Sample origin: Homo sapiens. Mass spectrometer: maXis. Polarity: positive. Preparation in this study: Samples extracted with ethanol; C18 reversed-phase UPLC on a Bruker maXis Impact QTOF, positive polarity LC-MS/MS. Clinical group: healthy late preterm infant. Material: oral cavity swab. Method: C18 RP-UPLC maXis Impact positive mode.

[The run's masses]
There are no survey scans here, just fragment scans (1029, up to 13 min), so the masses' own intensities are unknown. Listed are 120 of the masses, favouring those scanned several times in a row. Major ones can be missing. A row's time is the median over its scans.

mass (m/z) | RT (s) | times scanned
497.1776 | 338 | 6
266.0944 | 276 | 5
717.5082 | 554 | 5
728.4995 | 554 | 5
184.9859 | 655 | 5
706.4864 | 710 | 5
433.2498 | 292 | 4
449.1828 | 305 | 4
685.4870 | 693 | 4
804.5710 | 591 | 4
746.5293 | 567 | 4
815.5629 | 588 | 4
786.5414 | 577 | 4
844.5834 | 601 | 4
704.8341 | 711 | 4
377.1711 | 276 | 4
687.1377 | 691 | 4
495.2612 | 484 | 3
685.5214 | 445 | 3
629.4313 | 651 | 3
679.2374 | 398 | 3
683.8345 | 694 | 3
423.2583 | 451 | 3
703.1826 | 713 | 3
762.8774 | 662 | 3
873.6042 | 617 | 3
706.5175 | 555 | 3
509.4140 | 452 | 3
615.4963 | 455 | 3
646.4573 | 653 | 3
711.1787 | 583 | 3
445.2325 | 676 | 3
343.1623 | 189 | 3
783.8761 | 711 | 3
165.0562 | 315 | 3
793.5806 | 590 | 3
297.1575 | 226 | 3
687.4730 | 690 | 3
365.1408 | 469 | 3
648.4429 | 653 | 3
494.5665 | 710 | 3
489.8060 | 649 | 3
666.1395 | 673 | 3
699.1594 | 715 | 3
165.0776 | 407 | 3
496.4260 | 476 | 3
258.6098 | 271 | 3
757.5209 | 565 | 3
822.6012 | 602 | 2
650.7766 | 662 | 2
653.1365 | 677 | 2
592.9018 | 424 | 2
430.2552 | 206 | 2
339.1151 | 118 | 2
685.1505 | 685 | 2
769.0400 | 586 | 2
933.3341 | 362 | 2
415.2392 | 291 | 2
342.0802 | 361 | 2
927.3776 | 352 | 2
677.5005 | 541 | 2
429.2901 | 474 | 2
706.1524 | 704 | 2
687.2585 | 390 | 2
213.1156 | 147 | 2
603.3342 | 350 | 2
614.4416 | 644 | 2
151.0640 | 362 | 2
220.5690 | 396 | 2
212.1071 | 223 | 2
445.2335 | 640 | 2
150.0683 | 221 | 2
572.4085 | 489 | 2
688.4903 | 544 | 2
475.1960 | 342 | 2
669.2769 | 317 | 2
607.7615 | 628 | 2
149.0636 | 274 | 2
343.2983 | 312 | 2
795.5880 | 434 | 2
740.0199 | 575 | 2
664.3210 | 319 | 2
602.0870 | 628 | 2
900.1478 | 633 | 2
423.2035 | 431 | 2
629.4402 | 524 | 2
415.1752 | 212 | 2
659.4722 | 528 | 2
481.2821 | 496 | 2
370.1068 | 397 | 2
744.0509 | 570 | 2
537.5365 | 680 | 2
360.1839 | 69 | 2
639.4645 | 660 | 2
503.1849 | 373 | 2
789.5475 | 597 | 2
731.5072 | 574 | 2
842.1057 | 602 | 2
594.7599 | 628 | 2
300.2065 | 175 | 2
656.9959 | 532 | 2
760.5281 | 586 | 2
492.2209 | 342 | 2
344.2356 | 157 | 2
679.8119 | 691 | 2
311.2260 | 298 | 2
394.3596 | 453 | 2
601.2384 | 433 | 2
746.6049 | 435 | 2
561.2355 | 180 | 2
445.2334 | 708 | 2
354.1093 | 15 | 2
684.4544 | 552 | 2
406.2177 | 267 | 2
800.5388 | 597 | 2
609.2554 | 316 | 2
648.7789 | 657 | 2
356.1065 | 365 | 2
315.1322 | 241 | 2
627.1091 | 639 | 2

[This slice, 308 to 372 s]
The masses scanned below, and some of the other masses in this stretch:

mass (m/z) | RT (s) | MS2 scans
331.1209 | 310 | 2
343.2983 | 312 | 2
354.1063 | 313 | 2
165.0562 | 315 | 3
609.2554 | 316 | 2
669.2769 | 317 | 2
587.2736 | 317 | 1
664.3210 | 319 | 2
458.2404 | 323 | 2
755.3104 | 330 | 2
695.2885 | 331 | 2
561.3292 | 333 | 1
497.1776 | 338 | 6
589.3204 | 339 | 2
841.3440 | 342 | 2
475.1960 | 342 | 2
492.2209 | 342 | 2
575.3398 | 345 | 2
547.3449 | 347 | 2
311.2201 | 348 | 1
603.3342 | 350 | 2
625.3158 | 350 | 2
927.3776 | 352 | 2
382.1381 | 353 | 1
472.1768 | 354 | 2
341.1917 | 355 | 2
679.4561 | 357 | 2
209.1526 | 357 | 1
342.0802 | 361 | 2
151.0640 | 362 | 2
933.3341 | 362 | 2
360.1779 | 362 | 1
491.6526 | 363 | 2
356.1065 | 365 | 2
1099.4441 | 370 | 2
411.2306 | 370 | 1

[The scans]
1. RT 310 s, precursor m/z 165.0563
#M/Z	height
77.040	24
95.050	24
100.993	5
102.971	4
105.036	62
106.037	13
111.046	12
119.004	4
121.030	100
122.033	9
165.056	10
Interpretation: Composition C9H9O3+; not identified further.
Peak assignments: 77.040 C6H5+ (C3H4O3 lost) | 95.050 C6H7O+ (C3H2O2 lost) | 111.046 C6H7O2+ (C3H2O lost) | 121.030 C7H5O2+ (C2H4O lost) | 165.056 C9H9O3+ (precursor)

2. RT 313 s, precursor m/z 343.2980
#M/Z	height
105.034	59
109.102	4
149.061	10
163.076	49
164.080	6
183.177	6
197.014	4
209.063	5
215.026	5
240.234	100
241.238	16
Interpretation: Composition C19H39N2O3+; not identified further. Likely class: Carboxylic acids and derivatives.
Peak assignments: 105.034 C7H5O+ | 109.102 C8H13+ | 149.061 C9H9O2+ | 163.076 C10H11O2+ | 183.177 C12H23O+ | 240.234 C15H30NO+

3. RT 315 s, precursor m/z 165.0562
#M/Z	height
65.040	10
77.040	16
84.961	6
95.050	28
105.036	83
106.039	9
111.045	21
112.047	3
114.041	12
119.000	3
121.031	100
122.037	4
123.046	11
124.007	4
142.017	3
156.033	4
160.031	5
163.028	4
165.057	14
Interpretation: Composition C9H9O3+; not identified further. Much of the strong signal is not assigned to this ion.

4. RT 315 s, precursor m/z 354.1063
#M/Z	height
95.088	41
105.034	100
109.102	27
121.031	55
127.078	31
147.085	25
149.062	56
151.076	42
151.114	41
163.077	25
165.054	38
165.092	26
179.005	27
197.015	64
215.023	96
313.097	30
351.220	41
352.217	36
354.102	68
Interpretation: Formula only (level 4): C16H17F2N3O2S, [M+H]+.
Peak assignments: 109.102 C8H13+ | 121.031 C4H9O2S+ | 147.085 C7H15OS+ | 149.062 C6H13O2S+ | 151.076 C9H11O2+ | 165.054 C7H11F2S+ | 165.092 C10H13O2+ | 197.015 C8H3F2N2O2+

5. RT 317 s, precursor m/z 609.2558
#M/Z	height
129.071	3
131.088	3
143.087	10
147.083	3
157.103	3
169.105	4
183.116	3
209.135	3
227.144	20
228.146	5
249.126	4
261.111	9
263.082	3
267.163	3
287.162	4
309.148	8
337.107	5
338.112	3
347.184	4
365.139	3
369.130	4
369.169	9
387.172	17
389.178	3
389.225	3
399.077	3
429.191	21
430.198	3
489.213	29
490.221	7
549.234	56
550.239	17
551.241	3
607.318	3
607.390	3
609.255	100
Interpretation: Ion C28H42NaO13+, likely [M+Na]+ of C28H42O13; structure open.
Peak assignments: 129.071 C10H9+ | 143.087 C11H11+ | 147.083 C10H11O+ | 157.103 C12H13+ | 209.135 C16H17+ | 227.144 C16H19O+ | 365.139 C13H26NaO10+ | 369.130 C19H22NaO6+ | 369.169 C20H26NaO5+ | 429.191 C22H30NaO7+ | 609.255 C28H42NaO13+ (precursor)

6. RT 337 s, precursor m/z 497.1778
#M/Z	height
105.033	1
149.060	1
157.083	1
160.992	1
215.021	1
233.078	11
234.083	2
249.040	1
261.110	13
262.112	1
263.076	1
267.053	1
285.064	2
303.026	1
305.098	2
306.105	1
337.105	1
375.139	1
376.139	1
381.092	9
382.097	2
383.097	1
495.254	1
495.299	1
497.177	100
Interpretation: Ion C25H30NaO9+, likely [M+Na]+ of C25H30O9; structure open. Likely class: Benzene and substituted derivatives.
Peak assignments: 105.033 C7H5O+ | 149.060 C9H9O2+ | 157.083 C6H14NaO3+ | 215.021 C8H7O7+ | 233.078 C11H14NaO4+ | 267.053 C12H11O7+ | 285.064 C12H13O8+ | 305.098 C14H18NaO6+ | 375.139 C18H24NaO7+ | 381.092 C19H18NaO7+ | 497.177 C25H30NaO9+ (precursor)

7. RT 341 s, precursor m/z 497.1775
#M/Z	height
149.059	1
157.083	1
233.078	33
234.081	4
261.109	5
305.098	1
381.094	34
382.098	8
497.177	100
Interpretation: Ion C25H30NaO9+, likely [M+Na]+ of C25H30O9; structure open. Likely class: Benzene and substituted derivatives.
Peak assignments: 233.078 C11H14NaO4+ | 261.109 C13H18NaO4+ | 381.094 C19H18NaO7+ | 497.177 C25H30NaO9+ (precursor)

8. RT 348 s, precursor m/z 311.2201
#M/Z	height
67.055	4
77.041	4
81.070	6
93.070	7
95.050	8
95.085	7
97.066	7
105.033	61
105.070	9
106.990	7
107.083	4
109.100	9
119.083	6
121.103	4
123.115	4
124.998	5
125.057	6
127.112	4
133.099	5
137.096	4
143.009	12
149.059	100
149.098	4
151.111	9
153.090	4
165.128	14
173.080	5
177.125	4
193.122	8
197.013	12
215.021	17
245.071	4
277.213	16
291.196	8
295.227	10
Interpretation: Ion formula probably C18H31O4+. This scan alone may not settle the call.
Peak assignments: 81.070 C6H9+ | 93.070 C7H9+ | 95.050 C6H7O+ | 95.085 C7H11+ | 97.066 C6H9O+ | 105.033 C7H5O+ | 105.070 C8H9+ | 109.100 C8H13+ | 121.103 C9H13+ | 127.112 C8H15O+ | 149.059 C9H9O2+ | 149.098 C10H13O+ | 151.111 C10H15O+ | 165.128 C11H17O+ | 173.080 C8H13O4+ | 193.122 C12H17O2+

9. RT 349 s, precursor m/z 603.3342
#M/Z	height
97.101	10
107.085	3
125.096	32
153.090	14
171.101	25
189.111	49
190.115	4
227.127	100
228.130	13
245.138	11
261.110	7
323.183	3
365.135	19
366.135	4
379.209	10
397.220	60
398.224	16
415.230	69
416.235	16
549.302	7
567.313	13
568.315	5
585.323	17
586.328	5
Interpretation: Ion formula probably C30H51O12+. This ion alone may not settle the call.
Peak assignments: 97.101 C7H13+ | 125.096 C8H13O+ | 153.090 C9H13O2+ | 171.101 C9H15O3+ | 189.111 C9H17O4+ | 227.127 C12H19O4+ | 245.138 C12H21O5+ | 261.110 C15H17O4+ | 379.209 C21H31O6+ | 397.220 C21H33O7+ | 415.230 C21H35O8+ | 549.302 C30H45O9+ (3 H2O lost) | 567.313 C30H47O10+ (2 H2O lost) | 585.323 C30H49O11+ (H2O lost)

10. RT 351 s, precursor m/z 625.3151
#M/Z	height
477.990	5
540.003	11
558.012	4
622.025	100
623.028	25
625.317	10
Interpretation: Ion formula probably C30H50NaO12+. This scan alone may not settle the call. Much of the strong signal is not assigned to this ion.

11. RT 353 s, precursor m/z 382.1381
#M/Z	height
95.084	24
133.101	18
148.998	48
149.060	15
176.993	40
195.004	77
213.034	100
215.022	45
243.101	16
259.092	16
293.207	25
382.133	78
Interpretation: Tentative formulas, best first: C13H25N3O8P+ 0.12. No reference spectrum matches.

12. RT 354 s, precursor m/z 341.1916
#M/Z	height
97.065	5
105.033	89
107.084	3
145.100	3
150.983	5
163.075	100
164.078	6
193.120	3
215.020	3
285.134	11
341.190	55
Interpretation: Tentative formulas, best first: C13H29N2O8+ 0.09. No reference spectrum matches.

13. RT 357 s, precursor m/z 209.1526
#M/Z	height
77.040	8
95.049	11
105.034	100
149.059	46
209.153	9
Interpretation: Ion formula probably C13H21O2+. This scan alone may not settle the call.
Peak assignments: 77.040 C6H5+ | 95.049 C6H7O+ | 105.034 C7H5O+ | 209.153 C13H21O2+ (precursor)

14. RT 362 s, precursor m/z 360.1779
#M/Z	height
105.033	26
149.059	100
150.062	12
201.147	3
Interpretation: Composition C20H26NO5+; not identified further. This scan alone may not settle the call.
Peak assignments: 105.033 C7H5O+ | 149.059 C9H9O2+

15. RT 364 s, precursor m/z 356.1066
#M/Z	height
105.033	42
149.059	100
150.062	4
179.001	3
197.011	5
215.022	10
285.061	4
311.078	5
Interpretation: Tentative formulas, best first: C15H19FN3O4S+ 0.46. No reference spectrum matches.

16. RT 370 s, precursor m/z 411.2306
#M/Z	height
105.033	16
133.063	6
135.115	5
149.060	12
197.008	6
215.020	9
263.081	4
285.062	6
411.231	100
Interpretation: Ion formula probably C20H36NaO7+. This ion alone may not settle the call.
Peak assignments: 133.063 C7H10NaO+ | 149.060 C9H9O2+ | 411.231 C20H36NaO7+ (precursor)

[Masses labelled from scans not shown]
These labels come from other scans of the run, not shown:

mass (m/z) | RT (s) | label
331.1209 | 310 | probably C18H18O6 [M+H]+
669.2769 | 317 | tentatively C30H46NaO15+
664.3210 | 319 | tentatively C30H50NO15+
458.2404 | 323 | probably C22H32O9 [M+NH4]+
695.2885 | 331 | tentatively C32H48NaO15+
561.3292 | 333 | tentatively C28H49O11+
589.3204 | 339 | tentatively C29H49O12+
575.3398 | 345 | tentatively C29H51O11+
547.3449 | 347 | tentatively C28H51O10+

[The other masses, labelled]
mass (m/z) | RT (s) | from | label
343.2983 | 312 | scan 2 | C19H39N2O3+
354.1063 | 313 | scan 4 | probably C16H17F2N3O2S [M+H]+
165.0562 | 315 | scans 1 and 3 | C9H9O3+
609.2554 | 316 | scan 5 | probably C28H42O13 [M+Na]+
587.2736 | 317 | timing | probably [M+H]+ of the molecule that gives 609.2554 (C28H42O13)
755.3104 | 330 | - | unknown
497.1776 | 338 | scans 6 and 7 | probably C25H30O9 [M+Na]+
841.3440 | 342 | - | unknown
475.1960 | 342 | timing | probably [M+H]+ of the molecule that gives 497.1776 (C25H30O9)
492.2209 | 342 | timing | probably [M+NH4]+ of the molecule that gives 497.1776 (C25H30O9)
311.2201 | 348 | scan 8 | tentatively C18H31O4+
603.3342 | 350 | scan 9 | tentatively C30H51O12+
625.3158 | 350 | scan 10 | tentatively C30H50NaO12+ (the spectrum may be mixed)
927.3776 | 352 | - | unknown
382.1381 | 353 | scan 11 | unknown
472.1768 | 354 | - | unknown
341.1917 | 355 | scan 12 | unknown
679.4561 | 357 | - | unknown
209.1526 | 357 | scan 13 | tentatively C13H21O2+
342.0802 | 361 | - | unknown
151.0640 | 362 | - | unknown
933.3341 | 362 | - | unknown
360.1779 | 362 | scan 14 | probably C20H26NO5+
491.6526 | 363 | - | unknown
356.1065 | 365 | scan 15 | unknown
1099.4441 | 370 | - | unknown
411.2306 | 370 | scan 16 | tentatively C20H36NaO7+

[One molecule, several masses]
- At 316 s, 2 masses probably come from one molecule, C28H42O13: 609.2554 [M+Na]+ and 587.2736 [M+H]+.
- At 338 s, 3 masses probably come from one molecule, C25H30O9: 497.1776 [M+Na]+, 475.1960 [M+H]+ and 492.2209 [M+NH4]+.